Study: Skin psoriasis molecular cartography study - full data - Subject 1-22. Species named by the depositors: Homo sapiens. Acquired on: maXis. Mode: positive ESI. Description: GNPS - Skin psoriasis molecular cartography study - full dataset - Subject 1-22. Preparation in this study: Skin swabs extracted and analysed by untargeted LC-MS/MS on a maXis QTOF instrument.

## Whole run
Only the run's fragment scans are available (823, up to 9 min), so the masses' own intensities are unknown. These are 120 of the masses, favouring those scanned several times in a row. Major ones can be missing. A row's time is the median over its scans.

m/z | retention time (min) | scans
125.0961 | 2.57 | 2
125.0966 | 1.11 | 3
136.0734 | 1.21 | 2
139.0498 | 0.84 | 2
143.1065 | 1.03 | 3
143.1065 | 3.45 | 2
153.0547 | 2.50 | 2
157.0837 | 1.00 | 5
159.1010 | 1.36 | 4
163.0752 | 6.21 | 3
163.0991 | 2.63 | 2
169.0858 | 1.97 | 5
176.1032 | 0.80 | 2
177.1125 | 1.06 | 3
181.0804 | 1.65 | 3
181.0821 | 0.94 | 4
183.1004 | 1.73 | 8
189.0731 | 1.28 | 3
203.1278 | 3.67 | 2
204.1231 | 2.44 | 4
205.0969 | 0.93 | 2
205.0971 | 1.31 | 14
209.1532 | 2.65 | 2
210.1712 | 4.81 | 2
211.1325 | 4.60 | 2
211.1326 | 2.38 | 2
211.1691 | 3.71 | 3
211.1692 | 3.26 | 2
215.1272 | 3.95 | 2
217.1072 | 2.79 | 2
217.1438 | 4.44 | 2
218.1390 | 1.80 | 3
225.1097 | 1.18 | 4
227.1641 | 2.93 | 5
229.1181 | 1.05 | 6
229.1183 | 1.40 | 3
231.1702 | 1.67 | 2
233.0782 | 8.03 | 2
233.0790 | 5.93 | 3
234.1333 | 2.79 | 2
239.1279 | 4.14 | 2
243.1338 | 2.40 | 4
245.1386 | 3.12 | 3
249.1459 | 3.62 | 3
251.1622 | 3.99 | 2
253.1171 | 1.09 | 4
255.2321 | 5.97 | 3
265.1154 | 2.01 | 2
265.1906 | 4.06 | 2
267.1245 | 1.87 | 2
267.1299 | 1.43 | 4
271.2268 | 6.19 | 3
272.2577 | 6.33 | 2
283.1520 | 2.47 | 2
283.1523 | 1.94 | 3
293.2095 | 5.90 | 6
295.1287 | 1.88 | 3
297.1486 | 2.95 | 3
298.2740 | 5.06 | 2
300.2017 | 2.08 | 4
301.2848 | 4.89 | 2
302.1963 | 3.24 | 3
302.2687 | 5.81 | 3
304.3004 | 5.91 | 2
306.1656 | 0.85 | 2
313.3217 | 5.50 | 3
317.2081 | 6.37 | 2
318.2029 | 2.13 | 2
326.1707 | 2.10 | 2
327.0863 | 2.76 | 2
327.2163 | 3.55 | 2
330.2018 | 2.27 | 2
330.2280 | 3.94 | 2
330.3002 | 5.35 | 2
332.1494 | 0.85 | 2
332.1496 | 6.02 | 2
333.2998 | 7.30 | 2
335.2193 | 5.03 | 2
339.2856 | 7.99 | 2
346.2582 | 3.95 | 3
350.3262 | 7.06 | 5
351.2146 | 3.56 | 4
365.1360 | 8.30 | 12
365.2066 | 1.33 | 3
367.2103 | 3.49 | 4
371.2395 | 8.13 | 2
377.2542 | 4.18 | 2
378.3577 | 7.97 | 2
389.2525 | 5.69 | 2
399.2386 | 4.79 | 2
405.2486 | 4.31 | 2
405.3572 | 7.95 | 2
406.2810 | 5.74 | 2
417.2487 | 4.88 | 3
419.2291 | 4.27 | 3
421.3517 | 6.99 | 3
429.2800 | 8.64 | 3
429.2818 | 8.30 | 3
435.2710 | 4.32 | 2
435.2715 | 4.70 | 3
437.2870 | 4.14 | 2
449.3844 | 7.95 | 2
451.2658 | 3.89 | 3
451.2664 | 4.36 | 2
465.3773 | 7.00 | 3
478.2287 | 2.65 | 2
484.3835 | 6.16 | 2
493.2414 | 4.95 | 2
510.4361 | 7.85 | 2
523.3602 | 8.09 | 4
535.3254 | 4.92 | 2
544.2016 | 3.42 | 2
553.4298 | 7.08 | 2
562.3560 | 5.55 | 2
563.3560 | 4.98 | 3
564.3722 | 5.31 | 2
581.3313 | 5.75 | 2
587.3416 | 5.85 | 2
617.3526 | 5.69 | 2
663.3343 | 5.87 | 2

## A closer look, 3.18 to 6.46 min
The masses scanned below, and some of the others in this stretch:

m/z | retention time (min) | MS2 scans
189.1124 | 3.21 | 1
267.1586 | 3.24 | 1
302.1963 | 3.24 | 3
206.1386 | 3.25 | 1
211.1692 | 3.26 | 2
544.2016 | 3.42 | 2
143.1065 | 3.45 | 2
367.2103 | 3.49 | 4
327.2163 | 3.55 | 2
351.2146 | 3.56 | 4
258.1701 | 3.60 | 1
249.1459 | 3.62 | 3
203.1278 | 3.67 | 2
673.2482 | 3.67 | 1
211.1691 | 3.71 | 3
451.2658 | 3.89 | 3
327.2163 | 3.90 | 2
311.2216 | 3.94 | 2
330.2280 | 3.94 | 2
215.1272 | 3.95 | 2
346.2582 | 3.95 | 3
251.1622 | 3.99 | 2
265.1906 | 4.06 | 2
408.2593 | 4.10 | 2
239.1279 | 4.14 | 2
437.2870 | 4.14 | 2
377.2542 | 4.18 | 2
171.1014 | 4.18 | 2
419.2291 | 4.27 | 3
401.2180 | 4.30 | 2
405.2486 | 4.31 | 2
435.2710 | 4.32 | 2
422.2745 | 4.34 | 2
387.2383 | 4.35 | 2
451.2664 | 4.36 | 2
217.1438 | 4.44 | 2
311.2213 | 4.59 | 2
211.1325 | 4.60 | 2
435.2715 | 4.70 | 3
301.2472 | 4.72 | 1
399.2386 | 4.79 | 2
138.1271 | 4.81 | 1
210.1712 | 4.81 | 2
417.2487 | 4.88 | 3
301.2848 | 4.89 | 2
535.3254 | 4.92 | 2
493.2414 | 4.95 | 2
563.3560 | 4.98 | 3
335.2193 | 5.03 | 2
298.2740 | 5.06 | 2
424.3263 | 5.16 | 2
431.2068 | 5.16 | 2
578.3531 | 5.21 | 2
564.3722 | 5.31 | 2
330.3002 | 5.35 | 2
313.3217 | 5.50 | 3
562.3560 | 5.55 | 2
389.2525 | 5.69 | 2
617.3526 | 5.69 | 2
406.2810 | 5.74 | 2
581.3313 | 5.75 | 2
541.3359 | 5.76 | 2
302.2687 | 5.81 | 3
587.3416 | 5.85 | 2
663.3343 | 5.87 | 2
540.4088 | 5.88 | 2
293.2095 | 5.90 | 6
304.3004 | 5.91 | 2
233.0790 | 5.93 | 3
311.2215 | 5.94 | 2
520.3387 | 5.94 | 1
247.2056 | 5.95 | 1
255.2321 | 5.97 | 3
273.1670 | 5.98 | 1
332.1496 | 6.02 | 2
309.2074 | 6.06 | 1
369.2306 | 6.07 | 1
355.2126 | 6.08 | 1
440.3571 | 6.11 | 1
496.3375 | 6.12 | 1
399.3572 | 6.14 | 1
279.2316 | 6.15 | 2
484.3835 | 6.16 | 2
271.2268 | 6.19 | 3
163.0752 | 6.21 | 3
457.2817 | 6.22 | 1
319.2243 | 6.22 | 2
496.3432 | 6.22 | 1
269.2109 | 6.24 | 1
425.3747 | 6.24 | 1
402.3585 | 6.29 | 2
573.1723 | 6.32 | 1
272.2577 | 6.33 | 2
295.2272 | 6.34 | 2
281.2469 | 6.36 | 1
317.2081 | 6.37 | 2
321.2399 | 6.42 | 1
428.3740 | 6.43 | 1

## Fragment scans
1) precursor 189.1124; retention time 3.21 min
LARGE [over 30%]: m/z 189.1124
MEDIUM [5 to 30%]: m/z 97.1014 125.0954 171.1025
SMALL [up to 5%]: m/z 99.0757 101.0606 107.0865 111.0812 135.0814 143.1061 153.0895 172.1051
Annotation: [M+H]+ of Azelaic acid (C9H16O4); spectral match. O=C(O)CCCCCCCC(=O)O In shorthand, FA 9:1;O2.
Peak formulas, by exact mass: 189.1124 C9H17O4+ precursor; 171.1025 C9H15O3+ loss of H2O; 143.1061 C8H15O2+ loss of CH2O2; 135.0814 C9H11O+ loss of 3 H2O; 125.0954 C8H13O+ loss of CH2O2 + H2O; 107.0865 C8H11+; 97.1014 C7H13+ loss of C2H4O4

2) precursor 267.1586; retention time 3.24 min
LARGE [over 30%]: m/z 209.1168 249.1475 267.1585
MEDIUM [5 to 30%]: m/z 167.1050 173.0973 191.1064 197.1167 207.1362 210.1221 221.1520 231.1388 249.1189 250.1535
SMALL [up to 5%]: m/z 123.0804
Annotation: The ion is C15H23O4+.
Peak formulas, by exact mass: 267.1585 C15H23O4+ precursor; 249.1475 C15H21O3+ loss of H2O; 231.1388 C15H19O2+ loss of 2 H2O; 221.1520 C14H21O2+ loss of CH2O2; 209.1168 C12H17O3+ loss of C3H6O; 207.1362 C13H19O2+ loss of C2H4O2; 197.1167 C11H17O3+ loss of C4H6O; 191.1064 C12H15O2+ loss of C3H8O2; 123.0804 C8H11O+ loss of C7H12O3

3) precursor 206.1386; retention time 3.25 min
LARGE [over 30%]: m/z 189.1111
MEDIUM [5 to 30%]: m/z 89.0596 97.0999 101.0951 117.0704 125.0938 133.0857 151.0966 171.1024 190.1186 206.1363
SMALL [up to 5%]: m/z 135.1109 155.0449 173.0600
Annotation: Appears at about the same time as scan 1, and the two masses fit one molecule, C9H16O4, as [M+H]+ there and [M+NH4]+ here. The ion is then C9H20NO4+.
Peak formulas, by exact mass: 206.1363 C9H20NO4+ precursor; 189.1111 C9H17O4+ loss of NH3; 171.1024 C9H15O3+ loss of H2O + NH3; 151.0966 C6H15O4+ loss of C3H5N; 133.0857 C6H13O3+ loss of C3H7NO; 117.0704 C9H9+; 101.0951 C6H13O+ loss of C3H7NO3; 97.0999 C7H13+ loss of C2H7NO4; 89.0596 C4H9O2+ loss of C5H11NO2

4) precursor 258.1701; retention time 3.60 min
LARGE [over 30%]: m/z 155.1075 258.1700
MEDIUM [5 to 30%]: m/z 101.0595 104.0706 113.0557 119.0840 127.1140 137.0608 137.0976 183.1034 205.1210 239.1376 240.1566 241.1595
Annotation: The ion is C13H24NO4+.
Peak formulas, by exact mass: 258.1700 C13H24NO4+ precursor; 205.1210 C13H17O2+ loss of 2 H2O + NH3; 155.1075 C9H15O2+ loss of C4H9NO2; 137.0608 C8H9O2+; 104.0706 C4H10NO2+ loss of C9H14O2; 101.0595 C5H9O2+ loss of C8H15NO2

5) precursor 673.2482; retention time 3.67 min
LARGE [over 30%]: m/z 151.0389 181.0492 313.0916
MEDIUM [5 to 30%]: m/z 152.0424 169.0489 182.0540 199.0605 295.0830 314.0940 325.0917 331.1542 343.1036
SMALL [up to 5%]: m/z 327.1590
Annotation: The ion is C34H41O14+.
Peak formulas, by exact mass: 343.1036 C15H19O9+; 331.1542 C19H23O5+; 327.1590 C20H23O4+; 325.0917 C15H17O8+; 313.0916 C14H17O8+; 295.0830 C14H15O7+; 199.0605 C9H11O5+; 181.0492 C9H9O4+; 169.0489 C8H9O4+; 151.0389 C8H7O3+

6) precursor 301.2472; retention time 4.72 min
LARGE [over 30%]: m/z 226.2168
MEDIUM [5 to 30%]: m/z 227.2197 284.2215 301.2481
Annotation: Neutral losses: NH3 to 284.2215, C2H5NO2 to 226.2168. Formula candidates: C16H33N2O3+, score 0.94. If right, neutral C16H32N2O3, [M+H]+. Under C16H33N2O3+: assigned product ions: 284.2215 C16H30NO3+, 226.2168 C14H28NO+. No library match.

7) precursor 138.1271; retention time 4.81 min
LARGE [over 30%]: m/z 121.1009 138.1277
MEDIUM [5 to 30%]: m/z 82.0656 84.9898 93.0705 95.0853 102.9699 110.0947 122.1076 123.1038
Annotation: The ion is C9H16N+.
Peak formulas, by exact mass: 138.1277 C9H16N+ precursor; 121.1009 C9H13+ loss of NH3; 95.0853 C7H11+ loss of C2H5N; 93.0705 C7H9+ loss of C2H7N; 82.0656 C5H8N+ loss of C4H8
Possible structures for C9H15N [M+H]+ (probability): 4-methylcyclooct-4-en-1-imine, CC1=CCCCC(=N)CC1 (0.15); 3,4,5-trimethylcyclohexa-1,5-dien-1-amine, CC1=CC(N)=CC(C)C1C (0.05); 2,2,4,6-tetramethyl-3H-pyridine, CC1=CC(C)=NC(C)(C)C1 (0.04); 3,5,5-trimethylcyclohex-2-en-1-imine, CC1=CC(=N)CC(C)(C)C1 (0.04); something else (0.72)

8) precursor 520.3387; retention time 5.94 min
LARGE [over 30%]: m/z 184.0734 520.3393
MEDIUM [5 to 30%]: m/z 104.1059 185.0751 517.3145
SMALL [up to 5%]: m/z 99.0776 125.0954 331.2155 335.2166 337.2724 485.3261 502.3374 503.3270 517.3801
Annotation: lysophosphatidylcholine; LPC 18:2; C26H50NO7P; [M+H]+. The chain is known only by its carbons and double bonds.
Peak formulas, by exact mass: 520.3393 C26H51NO7P+ precursor; 337.2724 C21H37O3+ loss of C5H14NO4P; 184.0734 C5H15NO4P+; 125.0954 C8H13O+; 104.1059 C5H14NO+

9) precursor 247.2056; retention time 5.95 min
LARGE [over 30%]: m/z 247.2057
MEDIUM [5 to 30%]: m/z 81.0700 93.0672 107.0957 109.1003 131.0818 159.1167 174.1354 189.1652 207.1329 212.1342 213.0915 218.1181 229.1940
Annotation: The ion is C17H27O+.

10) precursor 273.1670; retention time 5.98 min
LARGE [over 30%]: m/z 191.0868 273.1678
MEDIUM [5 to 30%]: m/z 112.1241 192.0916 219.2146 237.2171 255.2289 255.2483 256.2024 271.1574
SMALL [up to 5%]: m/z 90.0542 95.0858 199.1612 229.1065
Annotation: Small ions: 95.0858 C7H11+. Formula: undetermined. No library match.

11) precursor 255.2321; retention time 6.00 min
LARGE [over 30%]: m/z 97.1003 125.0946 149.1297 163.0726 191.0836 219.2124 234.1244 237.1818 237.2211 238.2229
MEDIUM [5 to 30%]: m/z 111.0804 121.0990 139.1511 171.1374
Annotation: The ion is C16H31O2+.

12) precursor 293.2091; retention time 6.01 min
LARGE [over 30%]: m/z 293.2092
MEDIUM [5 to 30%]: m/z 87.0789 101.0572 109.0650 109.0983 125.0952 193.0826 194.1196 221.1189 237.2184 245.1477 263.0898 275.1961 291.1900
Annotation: Tentative composition C18H29O3+. A better scan would help confirm this.

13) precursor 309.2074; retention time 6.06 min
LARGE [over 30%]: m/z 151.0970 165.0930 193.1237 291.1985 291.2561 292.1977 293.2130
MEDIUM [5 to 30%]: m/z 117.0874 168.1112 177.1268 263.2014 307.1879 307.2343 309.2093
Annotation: Tentative composition C18H29O4+.

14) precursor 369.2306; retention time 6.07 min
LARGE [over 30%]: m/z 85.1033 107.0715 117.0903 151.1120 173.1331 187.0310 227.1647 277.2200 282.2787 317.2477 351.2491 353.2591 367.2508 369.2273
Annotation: Small ions: 173.1331 C13H17+. Formula: undetermined. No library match.

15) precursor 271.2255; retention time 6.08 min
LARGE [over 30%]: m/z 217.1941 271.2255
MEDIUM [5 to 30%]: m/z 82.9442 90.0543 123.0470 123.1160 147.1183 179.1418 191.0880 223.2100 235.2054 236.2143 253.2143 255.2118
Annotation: Tentative composition C16H31O3+.

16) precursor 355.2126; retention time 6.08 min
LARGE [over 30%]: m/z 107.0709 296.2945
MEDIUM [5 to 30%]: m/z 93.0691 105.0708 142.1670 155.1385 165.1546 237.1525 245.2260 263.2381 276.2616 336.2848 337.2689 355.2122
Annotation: Tentative composition C16H35O6S+. A better scan would help confirm this. Some main peaks are unassigned, so the spectrum may be mixed.

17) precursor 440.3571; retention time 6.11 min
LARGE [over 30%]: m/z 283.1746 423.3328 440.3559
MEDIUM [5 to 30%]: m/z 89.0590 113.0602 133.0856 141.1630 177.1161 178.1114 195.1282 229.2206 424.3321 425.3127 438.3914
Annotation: Tentative composition C22H50NO7+. The call may need more than this one scan.
Peak formulas, by exact mass: 440.3559 C22H50NO7+ precursor; 423.3328 C22H47O7+ loss of NH3; 283.1746 C12H27O7+ loss of C10H23N; 141.1630 C10H21+; 133.0856 C6H13O3+; 113.0602 C6H9O2+; 89.0590 C4H9O2+
Possible structures for C22H46O7 [M+NH4]+ (probability): CCCCCCCCCCOCCOCCOCCOCCOCCOCCO (0.19); something else (0.81)

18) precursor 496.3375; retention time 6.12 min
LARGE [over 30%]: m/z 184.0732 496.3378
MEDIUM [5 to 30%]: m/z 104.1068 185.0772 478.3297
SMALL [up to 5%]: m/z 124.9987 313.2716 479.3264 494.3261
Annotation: Level 3: LPC 16:0 | C24H50NO7P | [M+H]+.
Peak formulas, by exact mass: 496.3378 C24H51NO7P+ precursor; 478.3297 C24H49NO6P+ loss of H2O; 313.2716 C19H37O3+ loss of C5H14NO4P; 184.0732 C5H15NO4P+; 124.9987 C2H6O4P+; 104.1068 C5H14NO+

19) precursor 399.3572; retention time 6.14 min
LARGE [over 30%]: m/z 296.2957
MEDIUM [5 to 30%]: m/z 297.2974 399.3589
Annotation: Likely formula C23H46N2O3 ([M+H]+, ion C23H47N2O3+). Class: Carboxylic acids and derivatives.
Peak formulas, by exact mass: 399.3589 C23H47N2O3+ precursor; 296.2957 C19H38NO+ loss of C4H9NO2
Possible structures for C23H46N2O3 [M+H]+ (probability): pendecamaine, CCCCCCCCCCCCCCCC(=O)NCCC[N+](C)(C)CC(=O)[O-] (0.62); something else (0.38)

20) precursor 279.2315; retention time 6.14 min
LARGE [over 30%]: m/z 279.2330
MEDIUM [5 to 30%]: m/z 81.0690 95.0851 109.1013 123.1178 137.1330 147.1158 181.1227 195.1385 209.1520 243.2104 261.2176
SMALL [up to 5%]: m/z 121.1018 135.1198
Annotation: The ion is C18H31O2+. Class: Fatty Acyls.
Peak formulas, by exact mass: 279.2330 C18H31O2+ precursor; 243.2104 C18H27+ loss of 2 H2O; 209.1520 C13H21O2+ loss of C5H10; 195.1385 C12H19O2+ loss of C6H12; 181.1227 C11H17O2+ loss of C7H14; 147.1158 C11H15+ loss of C7H16O2; 137.1330 C10H17+ loss of C8H14O2; 123.1178 C9H15+ loss of C9H16O2; 121.1018 C9H13+ loss of C9H18O2; 109.1013 C8H13+ loss of C10H18O2; 95.0851 C7H11+ loss of C11H20O2; 81.0690 C6H9+ loss of C12H22O2

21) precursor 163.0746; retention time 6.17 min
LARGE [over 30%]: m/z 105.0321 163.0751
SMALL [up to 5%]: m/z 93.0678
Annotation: Tentative composition C10H11O2+. A better scan would help confirm this.
Peak formulas, by exact mass: 163.0751 C10H11O2+ precursor; 105.0321 C7H5O+ loss of C3H6O
Possible structures (probability): Allyl benzoate, C=CCOC(=O)c1ccccc1 as [M+H]+ (0.30); Benzoylacetone, CC(=O)CC(=O)c1ccccc1 as [M+H]+ (0.09); 3-hydroxypropyl benzoate, O=C(OCCCO)c1ccccc1 as [M+H-H2O]+ (0.05); something else (0.56)

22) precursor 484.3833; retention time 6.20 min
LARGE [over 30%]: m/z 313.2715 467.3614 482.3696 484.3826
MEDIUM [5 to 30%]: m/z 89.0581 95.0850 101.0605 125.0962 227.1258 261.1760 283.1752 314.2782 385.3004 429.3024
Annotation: Tentative composition C24H54NO8+. The call may need more than this one scan.

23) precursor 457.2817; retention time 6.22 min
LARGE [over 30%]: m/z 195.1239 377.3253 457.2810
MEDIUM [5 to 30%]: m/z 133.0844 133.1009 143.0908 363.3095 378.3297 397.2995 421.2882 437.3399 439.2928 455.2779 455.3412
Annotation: Tentative composition C21H45O8S+. A better scan would help confirm this.

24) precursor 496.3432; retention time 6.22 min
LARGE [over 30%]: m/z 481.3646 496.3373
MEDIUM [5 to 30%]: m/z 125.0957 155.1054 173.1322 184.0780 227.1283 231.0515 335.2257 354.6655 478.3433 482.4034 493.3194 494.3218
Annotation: Tentative composition C24H51NO7P+. A better scan would help confirm this.

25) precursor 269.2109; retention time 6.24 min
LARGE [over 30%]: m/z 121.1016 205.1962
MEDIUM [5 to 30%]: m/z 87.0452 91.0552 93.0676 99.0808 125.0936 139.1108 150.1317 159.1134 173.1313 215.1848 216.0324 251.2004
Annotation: The ion is C16H29O3+.

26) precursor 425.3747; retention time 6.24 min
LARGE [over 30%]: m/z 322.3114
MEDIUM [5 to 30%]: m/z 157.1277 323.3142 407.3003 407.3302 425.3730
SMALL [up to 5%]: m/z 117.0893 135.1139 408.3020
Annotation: Tentatively CCCCCCCCC=CCCCCCCCC(=O)NCCC[N+](C)(C)CC(=O)[O-] or a related isomer (C25H48N2O3, [M+H]+).
Peak formulas, by exact mass: 425.3730 C25H49N2O3+ precursor; 322.3114 C21H40NO+ loss of C4H9NO2; 135.1139 C5H15N2O2+

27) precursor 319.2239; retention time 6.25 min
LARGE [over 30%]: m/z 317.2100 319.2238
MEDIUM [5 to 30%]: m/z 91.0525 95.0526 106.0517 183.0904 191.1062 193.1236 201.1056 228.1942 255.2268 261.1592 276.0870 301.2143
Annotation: Neutral losses: H2O to 301.2143. Formula: undetermined. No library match.

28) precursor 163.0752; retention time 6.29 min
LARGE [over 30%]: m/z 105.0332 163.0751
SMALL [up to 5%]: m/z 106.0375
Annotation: The ion is C10H11O2+.
Peak formulas, by exact mass: 163.0751 C10H11O2+ precursor; 105.0332 C7H5O+ loss of C3H6O
Possible structures (probability): Allyl benzoate, C=CCOC(=O)c1ccccc1 as [M+H]+ (0.24); Benzoylacetone, CC(=O)CC(=O)c1ccccc1 as [M+H]+ (0.11); 3-hydroxypropyl benzoate, O=C(OCCCO)c1ccccc1 as [M+H-H2O]+ (0.06); something else (0.59)

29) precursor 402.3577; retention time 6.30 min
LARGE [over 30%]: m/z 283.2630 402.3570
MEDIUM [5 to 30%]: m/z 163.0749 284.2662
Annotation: Tentatively 2-hexadecanoyloxyethyl-bis(2-hydroxyethyl)-methylazanium, CCCCCCCCCCCCCCCC(=O)OCC[N+](C)(CCO)CCO or a related isomer (C23H48NO4, [M]+).
Peak formulas, by exact mass: 402.3570 C23H48NO4+ precursor; 283.2630 C18H35O2+ loss of C5H13NO2

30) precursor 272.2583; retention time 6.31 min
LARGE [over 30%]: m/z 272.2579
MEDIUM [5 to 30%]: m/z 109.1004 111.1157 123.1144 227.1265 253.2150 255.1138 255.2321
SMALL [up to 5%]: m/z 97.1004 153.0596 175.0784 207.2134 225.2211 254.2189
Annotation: Likely formula C16H33NO2 ([M+H]+, ion C16H34NO2+).

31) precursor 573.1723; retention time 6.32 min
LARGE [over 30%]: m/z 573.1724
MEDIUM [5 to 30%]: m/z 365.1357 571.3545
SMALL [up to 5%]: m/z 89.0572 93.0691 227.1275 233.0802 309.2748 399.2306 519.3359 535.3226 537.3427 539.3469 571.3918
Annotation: Likely formula C30H30O10 ([M+Na]+, ion C30H30NaO10+). Another ion of the same compound would help confirm this.
Peak formulas, by exact mass: 573.1724 C30H30NaO10+ precursor; 233.0802 C13H13O4+; 227.1275 C12H19O4+; 93.0691 C7H9+

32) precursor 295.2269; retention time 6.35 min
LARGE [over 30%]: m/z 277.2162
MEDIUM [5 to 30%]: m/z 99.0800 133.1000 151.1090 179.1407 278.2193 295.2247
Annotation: Likely formula C18H30O3 ([M+H]+, ion C18H31O3+).
Peak formulas, by exact mass: 295.2247 C18H31O3+ precursor; 277.2162 C18H29O2+ loss of H2O; 133.1000 C10H13+ loss of C8H18O3; 99.0800 C6H11O+ loss of C12H20O2

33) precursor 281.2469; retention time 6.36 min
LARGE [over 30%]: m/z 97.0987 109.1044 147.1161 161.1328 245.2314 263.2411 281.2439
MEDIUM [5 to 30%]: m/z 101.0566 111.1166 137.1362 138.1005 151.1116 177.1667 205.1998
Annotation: The ion is C18H33O2+. Some main peaks are unassigned, so the spectrum may be mixed.

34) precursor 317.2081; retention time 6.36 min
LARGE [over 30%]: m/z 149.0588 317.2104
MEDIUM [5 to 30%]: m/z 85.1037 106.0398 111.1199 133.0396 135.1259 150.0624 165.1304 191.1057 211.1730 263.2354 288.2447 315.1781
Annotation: Elutes with scan 32, and the two masses fit one molecule, C18H30O3, as [M+H]+ there and [M+Na]+ here. Without that clue: Tentative composition C20H29O3+. A better scan would help confirm this.
Peak formulas, by exact mass: 317.2104 C20H29O3+ precursor; 191.1057 C12H15O2+ loss of C8H14O; 149.0588 C9H9O2+ loss of C11H20O

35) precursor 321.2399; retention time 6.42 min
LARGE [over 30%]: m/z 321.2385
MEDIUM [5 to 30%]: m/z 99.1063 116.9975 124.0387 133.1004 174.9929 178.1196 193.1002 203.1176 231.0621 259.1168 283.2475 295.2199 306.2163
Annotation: Tentative composition C18H34NaO3+. Another ion of the same compound would help confirm this.

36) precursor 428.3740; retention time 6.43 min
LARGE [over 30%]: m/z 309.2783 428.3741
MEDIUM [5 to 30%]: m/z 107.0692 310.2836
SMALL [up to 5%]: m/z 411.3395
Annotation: Tentatively CCCCCCCCC=CCCCCCCCC(=O)OCC[N+](C)(CCO)CCO or a related isomer (C25H50NO4, [M]+). A better scan would help confirm this.
Peak formulas, by exact mass: 428.3741 C25H50NO4+ precursor; 309.2783 C20H37O2+ loss of C5H13NO2; 107.0692 C4H11O3+

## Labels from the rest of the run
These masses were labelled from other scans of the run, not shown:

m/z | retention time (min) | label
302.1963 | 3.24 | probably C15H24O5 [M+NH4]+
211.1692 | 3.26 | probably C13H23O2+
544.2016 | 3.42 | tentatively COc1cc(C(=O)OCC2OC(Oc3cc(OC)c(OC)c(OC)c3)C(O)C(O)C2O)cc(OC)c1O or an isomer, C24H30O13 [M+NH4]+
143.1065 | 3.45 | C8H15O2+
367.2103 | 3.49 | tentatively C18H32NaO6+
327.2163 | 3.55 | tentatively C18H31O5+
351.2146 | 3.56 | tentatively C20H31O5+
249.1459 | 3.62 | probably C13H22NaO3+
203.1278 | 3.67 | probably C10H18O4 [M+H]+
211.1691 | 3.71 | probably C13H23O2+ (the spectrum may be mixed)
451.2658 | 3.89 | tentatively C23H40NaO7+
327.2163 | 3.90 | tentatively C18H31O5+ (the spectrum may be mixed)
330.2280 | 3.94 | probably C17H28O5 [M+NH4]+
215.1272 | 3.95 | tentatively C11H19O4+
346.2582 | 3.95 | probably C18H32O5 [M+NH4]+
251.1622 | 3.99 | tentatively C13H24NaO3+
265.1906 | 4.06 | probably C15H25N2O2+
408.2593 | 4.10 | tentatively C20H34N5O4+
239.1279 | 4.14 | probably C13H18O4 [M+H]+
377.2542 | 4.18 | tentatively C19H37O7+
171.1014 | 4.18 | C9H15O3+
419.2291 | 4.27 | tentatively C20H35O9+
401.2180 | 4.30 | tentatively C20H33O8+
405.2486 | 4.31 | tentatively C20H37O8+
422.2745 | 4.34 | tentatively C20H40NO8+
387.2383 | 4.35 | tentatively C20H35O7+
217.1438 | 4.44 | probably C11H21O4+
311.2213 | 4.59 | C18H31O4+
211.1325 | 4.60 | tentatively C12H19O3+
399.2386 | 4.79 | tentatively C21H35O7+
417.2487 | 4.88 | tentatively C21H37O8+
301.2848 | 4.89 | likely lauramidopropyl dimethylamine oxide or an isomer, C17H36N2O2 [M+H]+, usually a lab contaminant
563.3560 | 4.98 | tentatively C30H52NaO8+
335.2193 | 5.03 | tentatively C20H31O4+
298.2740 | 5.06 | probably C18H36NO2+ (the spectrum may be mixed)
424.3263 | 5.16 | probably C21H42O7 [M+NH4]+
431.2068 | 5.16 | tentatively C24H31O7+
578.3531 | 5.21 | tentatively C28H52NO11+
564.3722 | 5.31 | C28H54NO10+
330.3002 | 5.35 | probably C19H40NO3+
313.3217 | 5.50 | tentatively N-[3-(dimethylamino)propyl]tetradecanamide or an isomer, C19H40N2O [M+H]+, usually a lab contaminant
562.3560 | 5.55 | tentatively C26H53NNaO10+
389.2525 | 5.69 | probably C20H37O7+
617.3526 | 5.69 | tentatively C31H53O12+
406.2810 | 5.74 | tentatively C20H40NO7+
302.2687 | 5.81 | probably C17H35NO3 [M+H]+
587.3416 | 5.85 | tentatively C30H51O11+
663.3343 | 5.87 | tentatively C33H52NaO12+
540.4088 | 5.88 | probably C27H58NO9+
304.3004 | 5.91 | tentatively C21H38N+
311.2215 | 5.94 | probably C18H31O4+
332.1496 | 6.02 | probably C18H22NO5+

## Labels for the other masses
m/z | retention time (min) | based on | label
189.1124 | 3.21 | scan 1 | putatively Azelaic acid, C9H16O4 [M+H]+
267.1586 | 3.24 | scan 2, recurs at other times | C15H23O4+ (perhaps background, or a peak's tail)
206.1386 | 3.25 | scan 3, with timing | probably [M+NH4]+ of the molecule that gives 189.1124 (putatively Azelaic acid)
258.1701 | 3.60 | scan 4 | C13H24NO4+
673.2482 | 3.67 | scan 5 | C34H41O14+
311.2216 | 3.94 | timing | probably [M+H-H2O]+ of the molecule that gives 346.2582 (C18H32O5)
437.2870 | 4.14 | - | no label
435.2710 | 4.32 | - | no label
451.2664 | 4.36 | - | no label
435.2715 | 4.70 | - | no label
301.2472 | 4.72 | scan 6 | no label
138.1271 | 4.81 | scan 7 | C9H16N+
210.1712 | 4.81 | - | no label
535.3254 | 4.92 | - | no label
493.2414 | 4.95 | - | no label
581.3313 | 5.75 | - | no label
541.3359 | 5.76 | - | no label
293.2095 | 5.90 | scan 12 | tentatively C18H29O3+
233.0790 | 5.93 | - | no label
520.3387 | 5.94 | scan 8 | LPC 18:2, C26H50NO7P [M+H]+
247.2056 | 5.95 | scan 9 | probably C17H27O+
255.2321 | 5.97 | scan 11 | probably C16H31O2+
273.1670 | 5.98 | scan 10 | no label
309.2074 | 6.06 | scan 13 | tentatively C18H29O4+
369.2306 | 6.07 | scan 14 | no label
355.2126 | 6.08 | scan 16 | tentatively C16H35O6S+ (the spectrum may be mixed)
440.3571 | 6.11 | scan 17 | tentatively C22H50NO7+
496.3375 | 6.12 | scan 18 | LPC 16:0, C24H50NO7P [M+H]+
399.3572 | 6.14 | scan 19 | probably C23H46N2O3 [M+H]+
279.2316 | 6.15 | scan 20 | C18H31O2+
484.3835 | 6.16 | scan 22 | tentatively C24H54NO8+
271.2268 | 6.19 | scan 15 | tentatively C16H31O3+
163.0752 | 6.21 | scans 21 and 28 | tentatively C10H11O2+
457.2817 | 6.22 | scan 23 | tentatively C21H45O8S+
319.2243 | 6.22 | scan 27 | no label
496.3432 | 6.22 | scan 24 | tentatively C24H51NO7P+
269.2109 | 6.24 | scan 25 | probably C16H29O3+
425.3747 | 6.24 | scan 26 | tentatively CCCCCCCCC=CCCCCCCCC(=O)NCCC[N+](C)(C)CC(=O)[O-] or an isomer, C25H48N2O3 [M+H]+, usually a lab contaminant
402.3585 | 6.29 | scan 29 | tentatively 2-hexadecanoyloxyethyl-bis(2-hydroxyethyl)-methylazanium or an isomer, C23H48NO4 [M]+, usually a lab contaminant
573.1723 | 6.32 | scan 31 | probably C30H30O10 [M+Na]+
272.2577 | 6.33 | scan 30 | probably C16H33NO2 [M+H]+
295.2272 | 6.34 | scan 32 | probably C18H30O3 [M+H]+
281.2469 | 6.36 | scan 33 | probably C18H33O2+ (the spectrum may be mixed)
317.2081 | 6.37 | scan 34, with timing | tentatively C20H29O3+, though it may just be [M+Na]+ of the molecule that gives 295.2272 (C18H30O3)
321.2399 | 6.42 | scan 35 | tentatively C18H34NaO3+
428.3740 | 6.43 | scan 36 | tentatively CCCCCCCCC=CCCCCCCCC(=O)OCC[N+](C)(CCO)CCO or an isomer, C25H50NO4 [M]+, usually a lab contaminant

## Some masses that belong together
- At 3.21 min, 2 masses probably come from one molecule, putatively Azelaic acid (C9H16O4): 189.1124 [M+H]+ and 206.1386 [M+NH4]+.
- At 3.95 min, 2 masses probably come from one molecule, C18H32O5: 346.2582 [M+NH4]+ and 311.2216 [M+H-H2O]+.